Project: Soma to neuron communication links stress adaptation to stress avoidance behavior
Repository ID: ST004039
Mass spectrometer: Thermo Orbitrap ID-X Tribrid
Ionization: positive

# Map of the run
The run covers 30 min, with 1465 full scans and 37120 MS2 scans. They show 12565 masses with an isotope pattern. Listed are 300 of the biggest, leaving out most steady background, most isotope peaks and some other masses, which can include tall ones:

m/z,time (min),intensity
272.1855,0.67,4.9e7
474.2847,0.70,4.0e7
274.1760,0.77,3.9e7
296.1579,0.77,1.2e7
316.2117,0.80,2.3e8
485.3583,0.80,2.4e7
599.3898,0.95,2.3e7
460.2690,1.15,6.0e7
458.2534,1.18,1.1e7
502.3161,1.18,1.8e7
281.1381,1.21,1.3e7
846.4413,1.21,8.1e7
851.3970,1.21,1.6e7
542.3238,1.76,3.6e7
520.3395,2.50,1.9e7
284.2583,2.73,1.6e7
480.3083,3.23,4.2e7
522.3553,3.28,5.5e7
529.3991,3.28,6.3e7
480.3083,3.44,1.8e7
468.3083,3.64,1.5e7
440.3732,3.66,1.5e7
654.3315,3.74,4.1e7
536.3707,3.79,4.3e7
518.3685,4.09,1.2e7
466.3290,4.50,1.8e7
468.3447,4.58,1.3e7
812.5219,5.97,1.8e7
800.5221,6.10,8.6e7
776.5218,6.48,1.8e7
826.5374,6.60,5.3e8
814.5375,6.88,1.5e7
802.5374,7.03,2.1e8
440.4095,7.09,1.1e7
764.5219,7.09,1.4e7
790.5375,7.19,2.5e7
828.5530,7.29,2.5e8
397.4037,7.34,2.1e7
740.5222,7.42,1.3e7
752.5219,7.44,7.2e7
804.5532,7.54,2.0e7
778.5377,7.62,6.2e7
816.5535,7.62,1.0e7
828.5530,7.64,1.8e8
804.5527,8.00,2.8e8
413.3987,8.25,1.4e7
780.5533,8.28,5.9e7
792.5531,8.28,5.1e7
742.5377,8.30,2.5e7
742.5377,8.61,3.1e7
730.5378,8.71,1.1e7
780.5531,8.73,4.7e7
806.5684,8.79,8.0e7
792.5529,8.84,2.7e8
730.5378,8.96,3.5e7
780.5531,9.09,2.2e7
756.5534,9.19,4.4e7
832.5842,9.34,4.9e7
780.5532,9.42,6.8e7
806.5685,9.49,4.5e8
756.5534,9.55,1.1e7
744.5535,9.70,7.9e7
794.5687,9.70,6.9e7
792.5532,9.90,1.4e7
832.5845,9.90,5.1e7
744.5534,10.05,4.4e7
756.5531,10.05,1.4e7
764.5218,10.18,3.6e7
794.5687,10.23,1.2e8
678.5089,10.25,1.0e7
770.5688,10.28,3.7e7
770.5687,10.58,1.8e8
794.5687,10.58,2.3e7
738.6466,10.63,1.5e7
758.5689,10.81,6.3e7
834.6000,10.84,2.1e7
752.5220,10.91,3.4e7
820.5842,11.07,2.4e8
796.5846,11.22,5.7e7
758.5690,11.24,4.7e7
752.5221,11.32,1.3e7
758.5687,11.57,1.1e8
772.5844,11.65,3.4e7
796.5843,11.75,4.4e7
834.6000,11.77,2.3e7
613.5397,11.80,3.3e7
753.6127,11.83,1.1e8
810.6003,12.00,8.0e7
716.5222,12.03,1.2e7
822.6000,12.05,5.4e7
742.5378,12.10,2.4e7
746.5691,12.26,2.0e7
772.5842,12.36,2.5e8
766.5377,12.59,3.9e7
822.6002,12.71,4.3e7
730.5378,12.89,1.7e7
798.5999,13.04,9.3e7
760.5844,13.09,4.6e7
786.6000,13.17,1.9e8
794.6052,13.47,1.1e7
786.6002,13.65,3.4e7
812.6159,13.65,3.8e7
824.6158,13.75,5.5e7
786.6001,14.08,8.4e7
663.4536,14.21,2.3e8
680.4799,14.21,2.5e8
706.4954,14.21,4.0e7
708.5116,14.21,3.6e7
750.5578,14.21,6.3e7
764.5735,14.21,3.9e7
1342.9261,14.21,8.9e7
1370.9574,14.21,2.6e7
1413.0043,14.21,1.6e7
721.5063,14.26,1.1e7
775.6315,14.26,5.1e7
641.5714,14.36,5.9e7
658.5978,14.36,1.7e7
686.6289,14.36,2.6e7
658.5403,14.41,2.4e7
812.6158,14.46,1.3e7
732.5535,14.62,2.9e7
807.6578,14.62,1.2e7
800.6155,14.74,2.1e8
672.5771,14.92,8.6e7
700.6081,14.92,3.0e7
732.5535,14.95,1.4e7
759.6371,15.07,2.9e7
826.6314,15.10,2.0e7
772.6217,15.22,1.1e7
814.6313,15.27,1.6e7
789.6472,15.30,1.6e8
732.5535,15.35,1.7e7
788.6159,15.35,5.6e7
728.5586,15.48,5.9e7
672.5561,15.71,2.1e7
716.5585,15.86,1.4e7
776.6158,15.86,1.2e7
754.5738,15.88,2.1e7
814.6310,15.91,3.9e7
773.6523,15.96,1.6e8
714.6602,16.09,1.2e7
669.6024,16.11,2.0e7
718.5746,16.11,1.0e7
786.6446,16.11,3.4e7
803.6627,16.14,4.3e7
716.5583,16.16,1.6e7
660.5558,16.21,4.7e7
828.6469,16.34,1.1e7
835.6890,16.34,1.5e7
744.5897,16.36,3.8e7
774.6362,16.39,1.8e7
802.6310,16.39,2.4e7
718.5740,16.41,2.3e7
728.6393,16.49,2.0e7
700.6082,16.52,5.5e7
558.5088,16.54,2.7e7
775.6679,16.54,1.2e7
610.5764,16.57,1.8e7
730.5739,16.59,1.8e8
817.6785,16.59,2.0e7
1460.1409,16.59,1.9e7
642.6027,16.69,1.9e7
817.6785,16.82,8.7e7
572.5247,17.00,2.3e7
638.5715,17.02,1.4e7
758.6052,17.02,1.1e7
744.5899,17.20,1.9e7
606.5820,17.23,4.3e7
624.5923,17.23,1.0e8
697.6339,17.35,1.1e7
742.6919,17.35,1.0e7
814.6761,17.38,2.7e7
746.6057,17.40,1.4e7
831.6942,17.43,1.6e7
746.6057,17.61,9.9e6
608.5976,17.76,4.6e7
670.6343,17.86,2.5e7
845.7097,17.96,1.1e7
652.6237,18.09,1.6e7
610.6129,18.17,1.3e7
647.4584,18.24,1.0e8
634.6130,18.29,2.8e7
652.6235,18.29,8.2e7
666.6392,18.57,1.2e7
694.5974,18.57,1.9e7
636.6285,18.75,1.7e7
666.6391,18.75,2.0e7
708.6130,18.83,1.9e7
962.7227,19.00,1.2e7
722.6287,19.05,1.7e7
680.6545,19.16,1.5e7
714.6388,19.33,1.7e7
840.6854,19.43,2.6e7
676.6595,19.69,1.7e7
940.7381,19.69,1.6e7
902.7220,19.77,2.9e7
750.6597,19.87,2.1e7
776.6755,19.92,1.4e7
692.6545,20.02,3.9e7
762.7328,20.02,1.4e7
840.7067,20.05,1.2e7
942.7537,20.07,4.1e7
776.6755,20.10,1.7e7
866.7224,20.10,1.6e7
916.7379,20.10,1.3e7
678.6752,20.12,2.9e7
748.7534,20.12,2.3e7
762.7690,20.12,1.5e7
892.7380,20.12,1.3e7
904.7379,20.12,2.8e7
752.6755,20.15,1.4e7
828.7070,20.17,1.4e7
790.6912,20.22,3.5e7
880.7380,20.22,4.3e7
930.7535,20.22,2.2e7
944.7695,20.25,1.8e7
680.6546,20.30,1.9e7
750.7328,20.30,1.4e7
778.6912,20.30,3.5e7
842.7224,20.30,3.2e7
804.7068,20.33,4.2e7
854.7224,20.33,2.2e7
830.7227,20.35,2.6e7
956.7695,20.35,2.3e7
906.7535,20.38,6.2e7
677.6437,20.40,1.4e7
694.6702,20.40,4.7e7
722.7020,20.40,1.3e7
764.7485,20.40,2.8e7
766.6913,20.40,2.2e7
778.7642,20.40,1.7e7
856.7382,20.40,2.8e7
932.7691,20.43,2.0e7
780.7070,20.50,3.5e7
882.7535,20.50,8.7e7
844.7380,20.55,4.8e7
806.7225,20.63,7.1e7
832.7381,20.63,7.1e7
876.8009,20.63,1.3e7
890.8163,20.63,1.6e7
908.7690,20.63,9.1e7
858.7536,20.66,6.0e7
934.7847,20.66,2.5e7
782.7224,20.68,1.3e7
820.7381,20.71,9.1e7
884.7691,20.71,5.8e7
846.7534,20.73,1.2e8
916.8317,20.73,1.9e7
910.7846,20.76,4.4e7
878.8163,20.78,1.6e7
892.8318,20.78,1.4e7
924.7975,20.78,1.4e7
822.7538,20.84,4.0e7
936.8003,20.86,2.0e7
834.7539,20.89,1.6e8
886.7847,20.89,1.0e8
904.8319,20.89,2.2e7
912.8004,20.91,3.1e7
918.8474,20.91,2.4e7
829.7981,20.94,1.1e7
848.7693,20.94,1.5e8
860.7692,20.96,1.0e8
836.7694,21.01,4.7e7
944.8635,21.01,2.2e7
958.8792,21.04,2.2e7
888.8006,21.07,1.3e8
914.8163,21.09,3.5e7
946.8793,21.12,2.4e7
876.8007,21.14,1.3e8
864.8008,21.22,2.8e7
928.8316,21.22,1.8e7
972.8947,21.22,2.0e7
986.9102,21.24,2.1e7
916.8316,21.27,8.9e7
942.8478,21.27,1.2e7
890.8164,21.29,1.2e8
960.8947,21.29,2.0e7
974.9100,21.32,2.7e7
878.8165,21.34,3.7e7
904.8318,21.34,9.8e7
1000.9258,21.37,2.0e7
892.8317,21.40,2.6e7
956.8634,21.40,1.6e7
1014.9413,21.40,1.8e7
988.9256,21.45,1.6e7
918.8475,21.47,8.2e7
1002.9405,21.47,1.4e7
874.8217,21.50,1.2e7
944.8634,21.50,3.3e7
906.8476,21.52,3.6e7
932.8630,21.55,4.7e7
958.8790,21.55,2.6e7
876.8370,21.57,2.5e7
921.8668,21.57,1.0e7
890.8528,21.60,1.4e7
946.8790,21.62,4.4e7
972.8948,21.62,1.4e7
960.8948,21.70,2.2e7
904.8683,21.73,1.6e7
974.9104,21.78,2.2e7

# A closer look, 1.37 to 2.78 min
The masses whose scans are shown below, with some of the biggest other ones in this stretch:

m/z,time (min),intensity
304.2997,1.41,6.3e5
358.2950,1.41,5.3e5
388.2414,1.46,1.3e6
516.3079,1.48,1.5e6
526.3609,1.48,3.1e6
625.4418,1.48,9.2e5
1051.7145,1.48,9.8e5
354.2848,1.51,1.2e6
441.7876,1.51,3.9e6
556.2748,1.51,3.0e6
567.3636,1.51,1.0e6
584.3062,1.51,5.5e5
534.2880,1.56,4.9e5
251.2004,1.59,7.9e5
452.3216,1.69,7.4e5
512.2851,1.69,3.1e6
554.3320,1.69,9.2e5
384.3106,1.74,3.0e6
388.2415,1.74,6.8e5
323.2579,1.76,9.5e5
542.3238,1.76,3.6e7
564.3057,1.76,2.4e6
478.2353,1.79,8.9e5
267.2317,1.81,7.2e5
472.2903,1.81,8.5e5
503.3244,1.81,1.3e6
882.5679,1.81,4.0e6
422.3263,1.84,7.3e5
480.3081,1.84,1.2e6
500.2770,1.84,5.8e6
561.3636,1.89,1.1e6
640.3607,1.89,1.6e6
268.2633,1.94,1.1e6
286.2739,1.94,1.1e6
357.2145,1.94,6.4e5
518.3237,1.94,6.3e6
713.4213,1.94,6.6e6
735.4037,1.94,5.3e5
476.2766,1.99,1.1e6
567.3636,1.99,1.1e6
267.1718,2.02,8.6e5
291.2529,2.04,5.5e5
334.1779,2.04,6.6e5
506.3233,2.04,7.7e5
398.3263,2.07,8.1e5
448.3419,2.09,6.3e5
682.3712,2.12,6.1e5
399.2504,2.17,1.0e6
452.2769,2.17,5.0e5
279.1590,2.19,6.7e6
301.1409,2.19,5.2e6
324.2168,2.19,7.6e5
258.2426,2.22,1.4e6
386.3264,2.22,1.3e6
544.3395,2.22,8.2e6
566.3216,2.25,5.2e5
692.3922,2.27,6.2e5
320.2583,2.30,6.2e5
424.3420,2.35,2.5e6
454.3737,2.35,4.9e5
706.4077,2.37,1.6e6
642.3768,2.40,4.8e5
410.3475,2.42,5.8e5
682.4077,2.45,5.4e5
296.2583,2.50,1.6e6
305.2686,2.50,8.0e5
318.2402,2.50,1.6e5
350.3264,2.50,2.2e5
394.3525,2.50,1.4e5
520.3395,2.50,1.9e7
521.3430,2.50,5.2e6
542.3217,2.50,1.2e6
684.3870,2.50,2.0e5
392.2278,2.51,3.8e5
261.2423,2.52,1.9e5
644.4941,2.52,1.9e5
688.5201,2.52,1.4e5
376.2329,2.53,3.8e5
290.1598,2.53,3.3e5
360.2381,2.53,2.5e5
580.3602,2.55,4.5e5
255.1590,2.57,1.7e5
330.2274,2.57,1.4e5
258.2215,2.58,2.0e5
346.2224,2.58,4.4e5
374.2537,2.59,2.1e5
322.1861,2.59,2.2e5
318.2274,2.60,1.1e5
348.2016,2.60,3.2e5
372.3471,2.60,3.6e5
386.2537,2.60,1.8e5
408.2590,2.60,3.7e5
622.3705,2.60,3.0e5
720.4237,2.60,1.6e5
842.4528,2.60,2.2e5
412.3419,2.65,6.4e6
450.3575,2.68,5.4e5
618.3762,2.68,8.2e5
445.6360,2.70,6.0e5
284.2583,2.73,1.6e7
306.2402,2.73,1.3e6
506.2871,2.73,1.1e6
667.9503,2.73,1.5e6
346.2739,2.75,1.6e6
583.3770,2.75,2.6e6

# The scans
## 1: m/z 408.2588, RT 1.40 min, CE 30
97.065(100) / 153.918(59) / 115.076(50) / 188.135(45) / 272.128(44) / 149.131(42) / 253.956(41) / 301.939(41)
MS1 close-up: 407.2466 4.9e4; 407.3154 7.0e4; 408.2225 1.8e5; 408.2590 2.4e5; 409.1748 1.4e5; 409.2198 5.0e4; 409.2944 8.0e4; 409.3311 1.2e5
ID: Tentative composition C19H38NO8+. This scan alone may not settle the call. Some main peaks are unassigned, so the spectrum may be mixed. The spectrum may be mixed.

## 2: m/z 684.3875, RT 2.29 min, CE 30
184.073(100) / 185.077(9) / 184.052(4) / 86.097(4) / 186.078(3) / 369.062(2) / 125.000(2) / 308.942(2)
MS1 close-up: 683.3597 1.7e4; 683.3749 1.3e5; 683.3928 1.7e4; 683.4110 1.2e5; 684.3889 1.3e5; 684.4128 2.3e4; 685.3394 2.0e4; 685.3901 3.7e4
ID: Tentative composition C33H60NNaO10P+.

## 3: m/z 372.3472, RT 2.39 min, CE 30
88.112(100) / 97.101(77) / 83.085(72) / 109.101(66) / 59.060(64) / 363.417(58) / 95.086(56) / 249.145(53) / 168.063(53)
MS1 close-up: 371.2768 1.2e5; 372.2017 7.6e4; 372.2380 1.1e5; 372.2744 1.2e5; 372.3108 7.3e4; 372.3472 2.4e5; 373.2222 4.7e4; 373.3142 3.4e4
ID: Tentative composition C22H46NO3+. The spectrum may be mixed.
Assigned peaks: 109.101: C8H13+; 97.101: C7H13+; 95.086: C7H11+; 88.112: C5H14N+; 83.085: C6H11+
Structure candidates for C22H42O3 [M+NH4]+, most likely first: 3-hexyl-4-hydroxy-6-undecyloxan-2-one, CCCCCCCCCCCC1CC(O)C(CCCCCC)C(=O)O1 0.11; 18-[(2R,3S)-3-ethyloxiran-2-yl]octadecanoic acid, CCC1OC1CCCCCCCCCCCCCCCCCC(=O)O 0.05; 4-hydroxybutyl (Z)-octadec-9-enoate, CCCCCCCCC=CCCCCCCCC(=O)OCCCCO 0.04; none of these 0.80

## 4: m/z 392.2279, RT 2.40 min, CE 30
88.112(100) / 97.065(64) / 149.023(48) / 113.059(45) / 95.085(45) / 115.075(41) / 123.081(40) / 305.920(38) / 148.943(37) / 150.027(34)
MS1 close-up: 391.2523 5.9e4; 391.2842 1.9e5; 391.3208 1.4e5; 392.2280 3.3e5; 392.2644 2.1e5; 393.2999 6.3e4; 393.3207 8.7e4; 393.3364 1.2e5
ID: Tentative composition C18H34NO8+.
Assigned peaks: 149.023: C8H5O3+; 123.081: C8H11O+; 115.075: C6H11O2+; 113.059: C6H9O2+; 97.065: C6H9O+; 95.085: C7H11+

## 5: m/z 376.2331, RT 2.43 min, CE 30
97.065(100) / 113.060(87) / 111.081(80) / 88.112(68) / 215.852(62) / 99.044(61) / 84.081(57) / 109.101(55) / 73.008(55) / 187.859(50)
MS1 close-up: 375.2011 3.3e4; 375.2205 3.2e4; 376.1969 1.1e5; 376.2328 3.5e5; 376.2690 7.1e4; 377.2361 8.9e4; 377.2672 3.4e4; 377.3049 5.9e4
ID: Tentative composition C18H34NO7+. This scan alone may not settle the call.
Assigned peaks: 113.060: C6H9O2+; 111.081: C7H11O+; 109.101: C8H13+; 99.044: C5H7O2+; 97.065: C6H9O+; 88.112: C5H14N+; 84.081: C5H10N+

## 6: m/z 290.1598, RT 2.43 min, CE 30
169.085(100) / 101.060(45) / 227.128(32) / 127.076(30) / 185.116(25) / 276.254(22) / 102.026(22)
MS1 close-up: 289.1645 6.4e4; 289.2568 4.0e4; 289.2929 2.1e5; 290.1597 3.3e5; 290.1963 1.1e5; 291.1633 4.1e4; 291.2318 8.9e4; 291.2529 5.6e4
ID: Likely formula C13H20O6 ([M+NH4]+, ion C13H24NO6+).
Assigned peaks: 227.128: C12H19O4+ loss of CH5NO2; 185.116: C10H17O3+; 169.085: C9H13O3+; 101.060: C5H9O2+

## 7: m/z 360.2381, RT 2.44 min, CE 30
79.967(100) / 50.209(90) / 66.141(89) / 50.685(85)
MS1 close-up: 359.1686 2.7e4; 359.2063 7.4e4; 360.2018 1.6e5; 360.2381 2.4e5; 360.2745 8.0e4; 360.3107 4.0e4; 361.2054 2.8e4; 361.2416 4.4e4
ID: Tentative composition C18H34NO6+. This scan alone may not settle the call. Some main peaks are unassigned, so the spectrum may be mixed. The spectrum may be mixed.

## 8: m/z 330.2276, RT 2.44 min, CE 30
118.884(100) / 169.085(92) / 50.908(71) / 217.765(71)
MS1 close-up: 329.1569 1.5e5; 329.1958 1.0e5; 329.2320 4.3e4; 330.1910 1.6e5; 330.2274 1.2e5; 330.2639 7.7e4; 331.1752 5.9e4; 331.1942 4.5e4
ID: Tentative composition C17H32NO5+. Some main peaks are unassigned, so the spectrum may be mixed. The spectrum may be mixed.

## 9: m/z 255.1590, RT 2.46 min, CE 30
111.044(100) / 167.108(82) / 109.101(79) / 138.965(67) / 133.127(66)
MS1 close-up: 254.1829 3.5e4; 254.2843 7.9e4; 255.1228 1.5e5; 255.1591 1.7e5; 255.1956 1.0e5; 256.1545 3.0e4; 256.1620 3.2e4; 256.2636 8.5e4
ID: Tentative composition C14H23O4+. The spectrum may be mixed.

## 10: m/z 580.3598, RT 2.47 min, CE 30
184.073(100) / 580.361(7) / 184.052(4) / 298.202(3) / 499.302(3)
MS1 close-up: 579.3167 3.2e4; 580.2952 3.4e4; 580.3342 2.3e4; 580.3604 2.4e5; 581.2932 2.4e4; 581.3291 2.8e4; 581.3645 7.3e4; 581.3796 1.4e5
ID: Tentatively the lipid PC 20:1;O (C28H54NO9P, [M+H]+). This scan alone may not settle the call.
Assigned peaks: 580.361: C28H55NO9P+ (precursor); 184.073: C5H15NO4P+

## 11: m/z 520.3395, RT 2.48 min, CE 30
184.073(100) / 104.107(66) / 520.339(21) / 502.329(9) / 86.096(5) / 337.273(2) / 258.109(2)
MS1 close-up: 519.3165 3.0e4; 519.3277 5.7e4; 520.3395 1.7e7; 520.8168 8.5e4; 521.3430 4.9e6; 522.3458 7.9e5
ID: Fragments are those of a lysophosphatidylcholine. Mass fits LPC 18:2, C26H50NO7P, as [M+H]+. The chain is known only by its carbons and double bonds.
Assigned peaks: 520.339: C26H51NO7P+ (precursor); 502.329: C26H49NO6P+ loss of H2O; 184.073: C5H15NO4P+; 104.107: C5H14NO+; 86.096: C5H12N+

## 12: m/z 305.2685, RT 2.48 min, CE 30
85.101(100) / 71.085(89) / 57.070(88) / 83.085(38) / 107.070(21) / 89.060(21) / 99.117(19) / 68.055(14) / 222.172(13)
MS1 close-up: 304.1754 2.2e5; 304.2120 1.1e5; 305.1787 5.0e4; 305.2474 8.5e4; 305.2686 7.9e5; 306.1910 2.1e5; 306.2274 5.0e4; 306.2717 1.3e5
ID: Likely formula C17H36O4 ([M+H]+, ion C17H37O4+). Likely class: Organooxygen compounds.
Assigned peaks: 107.070: C4H11O3+; 99.117: C7H15+; 85.101: C6H13+; 83.085: C6H11+; 71.085: C5H11+; 57.070: C4H9+
Structure candidates for C17H36O4 [M+H]+, most likely first: 2-[2-(2-undecoxyethoxy)ethoxy]ethanol, CCCCCCCCCCCOCCOCCOCCO 0.17; 2-[2-[2-(8-methyldecoxy)ethoxy]ethoxy]ethanol, CCC(C)CCCCCCCOCCOCCOCCO 0.13; none of these 0.70

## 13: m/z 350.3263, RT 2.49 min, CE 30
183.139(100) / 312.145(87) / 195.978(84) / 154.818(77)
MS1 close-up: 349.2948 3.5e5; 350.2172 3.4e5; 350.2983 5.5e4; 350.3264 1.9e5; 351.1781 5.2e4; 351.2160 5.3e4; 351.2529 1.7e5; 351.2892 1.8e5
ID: Tentative composition C19H44NO4+. This scan alone may not settle the call. Some main peaks are unassigned, so the spectrum may be mixed. The spectrum may be mixed.

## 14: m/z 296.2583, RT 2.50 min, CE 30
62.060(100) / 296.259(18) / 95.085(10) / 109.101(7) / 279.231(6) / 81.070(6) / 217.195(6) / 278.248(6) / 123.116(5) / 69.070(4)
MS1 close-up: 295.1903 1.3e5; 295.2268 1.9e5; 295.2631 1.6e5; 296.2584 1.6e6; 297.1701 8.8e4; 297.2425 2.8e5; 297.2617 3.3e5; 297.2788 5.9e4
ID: NAE 16:2, C18H33NO2, [M+H]+; N-acylethanolamine by its class-specific fragments. The chain is known only by its carbons and double bonds.
Assigned peaks: 296.259: C18H34NO2+ (precursor); 279.231: C18H31O2+ loss of NH3; 278.248: C18H32NO+ loss of H2O; 217.195: C16H25+; 123.116: C9H15+; 109.101: C8H13+; 95.085: C7H11+; 81.070: C6H9+; 62.060: C2H8NO+

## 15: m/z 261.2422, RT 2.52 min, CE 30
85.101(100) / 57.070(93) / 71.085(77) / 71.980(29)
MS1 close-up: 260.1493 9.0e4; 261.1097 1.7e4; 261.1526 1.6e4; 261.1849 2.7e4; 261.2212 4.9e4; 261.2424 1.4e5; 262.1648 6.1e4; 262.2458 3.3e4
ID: Likely formula C15H32O3 ([M+H]+, ion C15H33O3+).
Assigned peaks: 85.101: C6H13+; 71.085: C5H11+; 57.070: C4H9+

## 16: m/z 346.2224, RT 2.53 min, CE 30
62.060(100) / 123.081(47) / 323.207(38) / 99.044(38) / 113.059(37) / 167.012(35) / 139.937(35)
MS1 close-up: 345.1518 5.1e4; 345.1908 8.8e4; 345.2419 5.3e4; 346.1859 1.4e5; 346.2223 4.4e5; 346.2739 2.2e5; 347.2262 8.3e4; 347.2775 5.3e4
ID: Tentative composition C17H32NO6+. This scan alone may not settle the call.
Assigned peaks: 123.081: C8H11O+; 113.059: C6H9O2+; 99.044: C5H7O2+; 62.060: C2H8NO+

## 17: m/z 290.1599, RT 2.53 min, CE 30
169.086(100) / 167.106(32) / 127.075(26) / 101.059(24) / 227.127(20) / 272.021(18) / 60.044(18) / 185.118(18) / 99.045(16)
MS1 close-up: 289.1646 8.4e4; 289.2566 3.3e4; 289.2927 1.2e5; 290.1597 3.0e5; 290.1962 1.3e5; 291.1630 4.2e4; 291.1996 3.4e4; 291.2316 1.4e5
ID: Likely formula C13H20O6 ([M+NH4]+, ion C13H24NO6+).
Assigned peaks: 227.127: C12H19O4+ loss of CH5NO2; 185.118: C10H17O3+; 169.086: C9H13O3+; 167.106: C10H15O2+; 127.075: C7H11O2+; 101.059: C5H9O2+

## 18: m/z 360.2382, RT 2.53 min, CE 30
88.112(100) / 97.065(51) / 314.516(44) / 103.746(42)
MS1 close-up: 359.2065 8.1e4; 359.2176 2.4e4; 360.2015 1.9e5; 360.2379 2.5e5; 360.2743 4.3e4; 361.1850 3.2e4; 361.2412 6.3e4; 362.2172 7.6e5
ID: Tentative composition C18H34NO6+. This scan alone may not settle the call. The spectrum may be mixed.
Assigned peaks: 97.065: C6H9O+; 88.112: C5H14N+

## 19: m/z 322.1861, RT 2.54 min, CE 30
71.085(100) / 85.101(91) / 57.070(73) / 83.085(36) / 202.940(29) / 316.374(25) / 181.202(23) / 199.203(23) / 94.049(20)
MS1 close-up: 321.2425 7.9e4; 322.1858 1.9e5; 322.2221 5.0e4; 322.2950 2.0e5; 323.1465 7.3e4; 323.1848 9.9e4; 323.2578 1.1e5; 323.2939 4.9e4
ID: Tentative composition C14H28NO7+. This ion alone may not settle the call. The spectrum may be mixed.
Assigned peaks: 94.049: C2H8NO3+; 85.101: C6H13+; 83.085: C6H11+; 71.085: C5H11+; 57.070: C4H9+

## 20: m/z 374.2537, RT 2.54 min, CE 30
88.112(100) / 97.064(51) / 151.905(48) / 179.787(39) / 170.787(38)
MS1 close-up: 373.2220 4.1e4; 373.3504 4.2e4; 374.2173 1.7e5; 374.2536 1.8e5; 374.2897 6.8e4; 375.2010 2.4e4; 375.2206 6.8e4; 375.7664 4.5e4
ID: Tentative composition C19H36NO6+. The spectrum may be mixed.
Assigned peaks: 97.064: C6H9O+; 88.112: C5H14N+

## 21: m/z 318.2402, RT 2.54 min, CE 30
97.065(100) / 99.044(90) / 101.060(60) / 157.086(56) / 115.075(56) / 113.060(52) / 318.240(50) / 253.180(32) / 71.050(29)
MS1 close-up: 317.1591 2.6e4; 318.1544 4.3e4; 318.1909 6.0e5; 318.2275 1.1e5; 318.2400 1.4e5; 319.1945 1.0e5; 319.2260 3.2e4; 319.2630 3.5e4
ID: Comes out with scan 14, and together they fit one molecule, C18H33NO2, as [M+H]+ there and [M+Na]+ here. So this ion is probably C18H33NNaO2+.
Assigned peaks: 318.240: C18H33NNaO2+ (precursor); 115.075: C6H11O2+; 113.060: C6H9O2+; 101.060: C5H9O2+; 99.044: C5H7O2+; 97.065: C6H9O+; 71.050: C4H7O+

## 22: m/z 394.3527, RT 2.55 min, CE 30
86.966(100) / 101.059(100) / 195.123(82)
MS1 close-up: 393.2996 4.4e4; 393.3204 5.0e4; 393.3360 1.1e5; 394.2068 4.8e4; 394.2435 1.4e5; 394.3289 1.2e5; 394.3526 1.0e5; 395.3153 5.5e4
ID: Tentative composition C21H48NO5+. The spectrum may be mixed.
Assigned peaks: 195.123: C8H19O5+; 101.059: C5H9O2+
Structure candidates for C21H44O5 [M+NH4]+, most likely first: 2-[2-[2-(2-tridecoxyethoxy)ethoxy]ethoxy]ethanol, CCCCCCCCCCCCCOCCOCCOCCOCCO 0.37; none of these 0.63

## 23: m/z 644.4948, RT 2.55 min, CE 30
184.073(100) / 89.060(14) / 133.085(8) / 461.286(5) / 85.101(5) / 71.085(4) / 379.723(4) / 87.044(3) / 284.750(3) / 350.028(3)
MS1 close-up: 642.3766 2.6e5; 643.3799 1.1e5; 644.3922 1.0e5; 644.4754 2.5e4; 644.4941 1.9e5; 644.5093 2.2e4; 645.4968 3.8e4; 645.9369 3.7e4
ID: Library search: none. Formula: undetermined. Small ions: 133.085 C6H13O3+, 89.060 C4H9O2+.

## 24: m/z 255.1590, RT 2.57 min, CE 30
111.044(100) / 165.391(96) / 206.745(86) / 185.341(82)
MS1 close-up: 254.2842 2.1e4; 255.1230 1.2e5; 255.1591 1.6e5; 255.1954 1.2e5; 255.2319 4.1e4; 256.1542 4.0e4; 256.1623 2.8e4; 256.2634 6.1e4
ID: Tentative composition C14H23O4+. This scan alone may not settle the call. Some main peaks are unassigned, so the spectrum may be mixed. The spectrum may be mixed.

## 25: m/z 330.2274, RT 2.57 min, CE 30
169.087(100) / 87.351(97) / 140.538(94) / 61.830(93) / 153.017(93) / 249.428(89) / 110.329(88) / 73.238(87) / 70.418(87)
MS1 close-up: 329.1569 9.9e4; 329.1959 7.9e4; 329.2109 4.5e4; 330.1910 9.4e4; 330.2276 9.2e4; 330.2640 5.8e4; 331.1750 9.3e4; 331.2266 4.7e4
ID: Tentative composition C17H32NO5+. This scan alone may not settle the call. Some main peaks are unassigned, so the spectrum may be mixed. The spectrum may be mixed.

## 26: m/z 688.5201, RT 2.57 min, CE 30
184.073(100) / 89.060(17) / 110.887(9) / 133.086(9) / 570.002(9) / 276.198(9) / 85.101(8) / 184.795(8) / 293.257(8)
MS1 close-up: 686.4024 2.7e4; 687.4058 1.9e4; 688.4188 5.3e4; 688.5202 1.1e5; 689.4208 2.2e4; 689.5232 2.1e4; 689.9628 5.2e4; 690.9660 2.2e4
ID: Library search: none. Formula: undetermined. Small ions: 89.060 C4H9O2+, 85.101 C6H13+. Often a marker: 89.060 (polyethylene glycol unit); isomers are possible.

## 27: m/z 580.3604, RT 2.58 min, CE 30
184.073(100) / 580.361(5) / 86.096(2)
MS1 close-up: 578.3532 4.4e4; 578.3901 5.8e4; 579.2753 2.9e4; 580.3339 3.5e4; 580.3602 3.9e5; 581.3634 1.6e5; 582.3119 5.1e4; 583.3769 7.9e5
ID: Tentatively the lipid PC 20:1;O (C28H54NO9P, [M+H]+).
Assigned peaks: 580.361: C28H55NO9P+ (precursor); 184.073: C5H15NO4P+

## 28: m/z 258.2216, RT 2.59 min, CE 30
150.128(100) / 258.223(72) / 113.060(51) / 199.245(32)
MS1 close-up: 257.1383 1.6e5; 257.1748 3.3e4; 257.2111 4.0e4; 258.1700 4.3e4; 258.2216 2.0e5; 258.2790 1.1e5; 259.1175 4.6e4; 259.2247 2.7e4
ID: Tentative composition C18H28N+. This scan alone may not settle the call.
Assigned peaks: 258.223: C18H28N+ (precursor); 150.128: C10H16N+

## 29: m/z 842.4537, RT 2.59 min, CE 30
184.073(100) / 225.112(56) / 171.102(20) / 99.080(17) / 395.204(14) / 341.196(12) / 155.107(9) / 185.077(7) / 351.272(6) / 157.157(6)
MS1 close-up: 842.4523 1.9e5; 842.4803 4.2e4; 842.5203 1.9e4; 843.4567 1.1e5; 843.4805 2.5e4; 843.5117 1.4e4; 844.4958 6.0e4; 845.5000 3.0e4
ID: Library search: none. Formula: undetermined. Small ions: 155.107 C9H15O2+, 99.080 C6H11O+.

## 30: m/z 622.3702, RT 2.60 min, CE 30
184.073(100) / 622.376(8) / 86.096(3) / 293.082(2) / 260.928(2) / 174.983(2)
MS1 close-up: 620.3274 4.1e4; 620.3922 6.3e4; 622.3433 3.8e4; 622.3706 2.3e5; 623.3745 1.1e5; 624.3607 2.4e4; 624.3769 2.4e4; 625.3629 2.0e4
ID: Tentatively the lipid PC 22:2;O2 (C30H56NO10P, [M+H]+). This scan alone may not settle the call.
Assigned peaks: 622.376: C30H57NO10P+ (precursor); 184.073: C5H15NO4P+

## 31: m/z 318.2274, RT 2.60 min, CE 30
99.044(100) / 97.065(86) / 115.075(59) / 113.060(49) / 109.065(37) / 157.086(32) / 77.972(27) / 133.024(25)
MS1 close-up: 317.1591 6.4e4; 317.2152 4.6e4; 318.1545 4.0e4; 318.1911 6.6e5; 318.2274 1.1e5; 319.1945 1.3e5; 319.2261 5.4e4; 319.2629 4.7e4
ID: Tentative composition C16H32NO5+. The spectrum may be mixed.
Assigned peaks: 157.086: C8H13O3+; 115.075: C6H11O2+; 113.060: C6H9O2+; 109.065: C7H9O+; 99.044: C5H7O2+; 97.065: C6H9O+

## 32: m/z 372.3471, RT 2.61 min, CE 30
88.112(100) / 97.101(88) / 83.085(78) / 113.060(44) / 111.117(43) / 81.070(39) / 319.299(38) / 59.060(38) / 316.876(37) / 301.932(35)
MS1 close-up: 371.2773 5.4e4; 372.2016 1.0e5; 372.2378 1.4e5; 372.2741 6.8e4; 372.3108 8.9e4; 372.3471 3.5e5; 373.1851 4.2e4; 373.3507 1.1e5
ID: Tentative composition C22H46NO3+. The spectrum may be mixed.
Assigned peaks: 319.299: C22H39O+ loss of 2 H2O + NH3; 113.060: C6H9O2+; 111.117: C8H15+; 97.101: C7H13+; 88.112: C5H14N+; 83.085: C6H11+; 81.070: C6H9+

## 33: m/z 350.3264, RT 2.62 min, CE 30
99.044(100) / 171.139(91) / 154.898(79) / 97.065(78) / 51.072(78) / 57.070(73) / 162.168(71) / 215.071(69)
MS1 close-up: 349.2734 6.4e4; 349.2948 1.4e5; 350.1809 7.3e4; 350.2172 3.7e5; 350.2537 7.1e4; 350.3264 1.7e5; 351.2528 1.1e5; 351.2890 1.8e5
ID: Tentative composition C19H44NO4+. This scan alone may not settle the call. The spectrum may be mixed.

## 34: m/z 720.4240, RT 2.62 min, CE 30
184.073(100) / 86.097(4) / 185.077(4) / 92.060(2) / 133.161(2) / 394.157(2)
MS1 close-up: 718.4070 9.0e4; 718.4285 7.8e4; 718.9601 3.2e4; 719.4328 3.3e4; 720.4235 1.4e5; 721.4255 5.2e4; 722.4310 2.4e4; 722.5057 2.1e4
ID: Tentatively the lipid PC 28:4;O3 (C36H64NO11P, [M+H]+). What was isolated is the M+2 isotope of that ion.

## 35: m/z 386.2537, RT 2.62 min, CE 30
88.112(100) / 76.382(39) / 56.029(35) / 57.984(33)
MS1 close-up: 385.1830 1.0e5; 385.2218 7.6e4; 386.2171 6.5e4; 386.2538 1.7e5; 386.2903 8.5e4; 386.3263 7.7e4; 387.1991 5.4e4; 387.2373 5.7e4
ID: Tentative composition C20H36NO6+. Some main peaks are unassigned, so the spectrum may be mixed. The spectrum may be mixed.

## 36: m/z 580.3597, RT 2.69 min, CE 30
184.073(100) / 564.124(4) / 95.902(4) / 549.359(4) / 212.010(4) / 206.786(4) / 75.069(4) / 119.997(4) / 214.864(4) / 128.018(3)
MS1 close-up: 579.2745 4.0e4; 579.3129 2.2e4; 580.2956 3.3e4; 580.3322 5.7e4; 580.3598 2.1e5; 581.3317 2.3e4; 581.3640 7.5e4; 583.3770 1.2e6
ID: Tentatively the lipid PC 20:1;O (C28H54NO9P, [M+H]+). This scan alone may not settle the call.
Assigned peaks: 184.073: C5H15NO4P+

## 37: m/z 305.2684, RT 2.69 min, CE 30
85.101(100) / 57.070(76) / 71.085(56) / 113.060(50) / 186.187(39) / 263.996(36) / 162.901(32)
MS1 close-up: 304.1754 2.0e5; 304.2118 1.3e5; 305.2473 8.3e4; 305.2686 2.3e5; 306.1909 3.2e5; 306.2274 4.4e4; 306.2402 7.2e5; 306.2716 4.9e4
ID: Likely formula C17H36O4 ([M+H]+, ion C17H37O4+).
Assigned peaks: 113.060: C6H9O2+; 85.101: C6H13+; 71.085: C5H11+; 57.070: C4H9+
Structure candidates for C17H36O4 [M+H]+, most likely first: 2-[2-(2-undecoxyethoxy)ethoxy]ethanol, CCCCCCCCCCCOCCOCCOCCO 0.12; 2-[2-[2-(8-methyldecoxy)ethoxy]ethoxy]ethanol, CCC(C)CCCCCCCOCCOCCOCCO 0.07; none of these 0.81

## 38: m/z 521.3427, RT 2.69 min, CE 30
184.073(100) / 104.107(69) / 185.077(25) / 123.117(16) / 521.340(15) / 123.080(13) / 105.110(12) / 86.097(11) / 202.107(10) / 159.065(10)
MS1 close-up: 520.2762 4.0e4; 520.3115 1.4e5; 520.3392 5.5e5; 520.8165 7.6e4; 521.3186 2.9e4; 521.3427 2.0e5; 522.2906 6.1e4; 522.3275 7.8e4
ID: Tentatively the lipid LPC 18:2 (C26H50NO7P, [M+H]+). What was isolated is the M+1 isotope of that ion.

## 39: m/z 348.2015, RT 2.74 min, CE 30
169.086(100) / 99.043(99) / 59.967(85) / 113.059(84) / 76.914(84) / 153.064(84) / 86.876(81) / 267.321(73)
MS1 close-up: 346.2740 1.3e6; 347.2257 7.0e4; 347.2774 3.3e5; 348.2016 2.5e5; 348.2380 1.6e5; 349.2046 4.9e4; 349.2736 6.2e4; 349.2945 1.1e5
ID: Tentative composition C16H30NO7+. This ion alone may not settle the call. The spectrum may be mixed.

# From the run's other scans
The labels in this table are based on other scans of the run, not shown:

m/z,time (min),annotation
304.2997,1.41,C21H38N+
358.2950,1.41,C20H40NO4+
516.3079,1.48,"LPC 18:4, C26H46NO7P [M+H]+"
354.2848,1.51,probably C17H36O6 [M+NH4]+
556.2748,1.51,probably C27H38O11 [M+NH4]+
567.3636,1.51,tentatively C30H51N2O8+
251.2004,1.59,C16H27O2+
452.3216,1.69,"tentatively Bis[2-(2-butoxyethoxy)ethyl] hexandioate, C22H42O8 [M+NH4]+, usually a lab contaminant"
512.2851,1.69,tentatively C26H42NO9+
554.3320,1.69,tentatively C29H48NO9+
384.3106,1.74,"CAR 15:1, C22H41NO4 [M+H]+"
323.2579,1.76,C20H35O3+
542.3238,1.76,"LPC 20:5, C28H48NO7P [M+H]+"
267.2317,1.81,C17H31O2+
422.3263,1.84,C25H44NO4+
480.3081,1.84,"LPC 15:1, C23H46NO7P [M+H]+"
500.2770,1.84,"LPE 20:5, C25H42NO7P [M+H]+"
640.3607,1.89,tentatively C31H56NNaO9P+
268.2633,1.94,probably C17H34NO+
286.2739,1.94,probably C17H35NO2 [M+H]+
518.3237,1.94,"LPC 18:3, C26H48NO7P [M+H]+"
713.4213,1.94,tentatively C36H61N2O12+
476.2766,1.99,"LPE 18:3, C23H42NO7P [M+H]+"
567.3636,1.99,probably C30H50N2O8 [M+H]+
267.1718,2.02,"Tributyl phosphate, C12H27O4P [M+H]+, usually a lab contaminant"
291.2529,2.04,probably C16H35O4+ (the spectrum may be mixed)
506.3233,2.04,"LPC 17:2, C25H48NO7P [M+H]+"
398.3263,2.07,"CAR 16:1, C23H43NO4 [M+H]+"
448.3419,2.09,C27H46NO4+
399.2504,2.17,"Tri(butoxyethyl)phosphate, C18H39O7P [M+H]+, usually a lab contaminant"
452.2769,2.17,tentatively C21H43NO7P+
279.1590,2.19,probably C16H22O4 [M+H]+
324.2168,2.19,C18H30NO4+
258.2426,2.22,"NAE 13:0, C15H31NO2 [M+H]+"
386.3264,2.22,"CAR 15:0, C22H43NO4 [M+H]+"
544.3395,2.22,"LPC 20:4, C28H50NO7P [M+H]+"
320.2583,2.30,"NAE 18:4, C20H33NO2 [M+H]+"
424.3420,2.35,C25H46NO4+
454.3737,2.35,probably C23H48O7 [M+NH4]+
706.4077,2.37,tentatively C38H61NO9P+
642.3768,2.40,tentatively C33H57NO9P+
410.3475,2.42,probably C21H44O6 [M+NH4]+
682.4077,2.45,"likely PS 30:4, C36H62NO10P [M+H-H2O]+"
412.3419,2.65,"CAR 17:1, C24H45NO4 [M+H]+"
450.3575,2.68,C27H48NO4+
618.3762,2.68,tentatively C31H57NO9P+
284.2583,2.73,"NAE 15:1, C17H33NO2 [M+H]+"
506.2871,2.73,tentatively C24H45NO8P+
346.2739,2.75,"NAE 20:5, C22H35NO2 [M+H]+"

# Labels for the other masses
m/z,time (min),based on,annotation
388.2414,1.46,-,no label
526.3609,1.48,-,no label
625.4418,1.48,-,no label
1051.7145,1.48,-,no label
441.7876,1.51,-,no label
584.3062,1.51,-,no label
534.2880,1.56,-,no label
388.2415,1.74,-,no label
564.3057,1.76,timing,probably [M+Na]+ of the molecule that gives 542.3238 (LPC 20:5)
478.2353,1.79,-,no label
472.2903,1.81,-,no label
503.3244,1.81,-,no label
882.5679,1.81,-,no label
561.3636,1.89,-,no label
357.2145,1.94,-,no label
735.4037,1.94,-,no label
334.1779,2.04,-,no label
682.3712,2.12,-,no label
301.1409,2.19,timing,probably [M+Na]+ of the molecule that gives 279.1590 (C16H22O4)
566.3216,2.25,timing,probably [M+Na]+ of the molecule that gives 544.3395 (LPC 20:4)
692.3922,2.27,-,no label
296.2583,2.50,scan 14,"NAE 16:2, C18H33NO2 [M+H]+"
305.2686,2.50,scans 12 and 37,probably C17H36O4 [M+H]+
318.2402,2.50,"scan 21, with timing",probably [M+Na]+ of the molecule that gives 296.2583 (NAE 16:2)
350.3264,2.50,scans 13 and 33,tentatively C19H44NO4+ (the spectrum may be mixed)
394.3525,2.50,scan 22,tentatively C21H48NO5+ (the spectrum may be mixed)
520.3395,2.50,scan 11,"LPC 18:2, C26H50NO7P [M+H]+"
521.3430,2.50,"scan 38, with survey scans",probably an isotope peak of 520.3395
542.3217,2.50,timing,probably [M+Na]+ of the molecule that gives 520.3395 (LPC 18:2)
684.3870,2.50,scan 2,tentatively C33H60NNaO10P+
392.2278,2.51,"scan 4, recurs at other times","tentatively C18H34NO8+ (perhaps background, or a peak's tail)"
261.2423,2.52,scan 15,probably C15H32O3 [M+H]+
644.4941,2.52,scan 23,no label
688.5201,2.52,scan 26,no label
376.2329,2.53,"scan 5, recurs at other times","tentatively C18H34NO7+ (perhaps background, or a peak's tail)"
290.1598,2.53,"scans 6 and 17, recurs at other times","probably C13H20O6 [M+NH4]+ (perhaps background, or a peak's tail)"
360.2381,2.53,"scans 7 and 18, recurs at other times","tentatively C18H34NO6+ (the spectrum may be mixed) (perhaps background, or a peak's tail)"
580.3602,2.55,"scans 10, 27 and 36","tentatively PC 20:1;O, C28H54NO9P [M+H]+"
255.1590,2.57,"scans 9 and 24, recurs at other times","tentatively C14H23O4+ (the spectrum may be mixed) (perhaps background, or a peak's tail)"
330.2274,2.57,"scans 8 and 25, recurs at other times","tentatively C17H32NO5+ (the spectrum may be mixed) (perhaps background, or a peak's tail)"
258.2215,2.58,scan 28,tentatively C18H28N+
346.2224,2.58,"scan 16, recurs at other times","tentatively C17H32NO6+ (perhaps background, or a peak's tail)"
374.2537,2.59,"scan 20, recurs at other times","tentatively C19H36NO6+ (the spectrum may be mixed) (perhaps background, or a peak's tail)"
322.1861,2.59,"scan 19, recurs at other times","tentatively C14H28NO7+ (the spectrum may be mixed) (perhaps background, or a peak's tail)"
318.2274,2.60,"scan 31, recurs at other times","tentatively C16H32NO5+ (the spectrum may be mixed) (perhaps background, or a peak's tail)"
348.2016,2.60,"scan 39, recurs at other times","tentatively C16H30NO7+ (the spectrum may be mixed) (perhaps background, or a peak's tail)"
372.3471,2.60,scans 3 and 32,tentatively C22H46NO3+ (the spectrum may be mixed)
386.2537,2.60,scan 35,tentatively C20H36NO6+ (the spectrum may be mixed)
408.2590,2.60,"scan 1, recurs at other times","tentatively C19H38NO8+ (the spectrum may be mixed) (perhaps background, or a peak's tail)"
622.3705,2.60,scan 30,"tentatively PC 22:2;O2, C30H56NO10P [M+H]+"
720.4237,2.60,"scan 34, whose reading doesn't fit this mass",no label
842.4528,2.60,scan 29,no label
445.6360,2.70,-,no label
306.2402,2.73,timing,probably [M+Na]+ of the molecule that gives 284.2583 (NAE 15:1)
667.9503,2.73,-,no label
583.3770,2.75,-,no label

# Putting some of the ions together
- At 1.76 min, 2 masses probably come from one molecule, LPC 20:5 (C28H48NO7P): 542.3238 [M+H]+ and 564.3057 [M+Na]+.
- At 2.19 min, 2 masses probably come from one molecule, C16H22O4: 279.1590 [M+H]+ and 301.1409 [M+Na]+.
- At 2.22 min, 2 masses probably come from one molecule, LPC 20:4 (C28H50NO7P): 544.3395 [M+H]+ and 566.3216 [M+Na]+.
- At 2.50 min, 2 masses probably come from one molecule, LPC 18:2 (C26H50NO7P): 520.3395 [M+H]+ and 542.3217 [M+Na]+.
- At 2.50 min, 2 masses probably come from one molecule, NAE 16:2 (C18H33NO2): 296.2583 [M+H]+ and 318.2402 [M+Na]+.
- At 2.73 min, 2 masses probably come from one molecule, NAE 15:1 (C17H33NO2): 284.2583 [M+H]+ and 306.2402 [M+Na]+.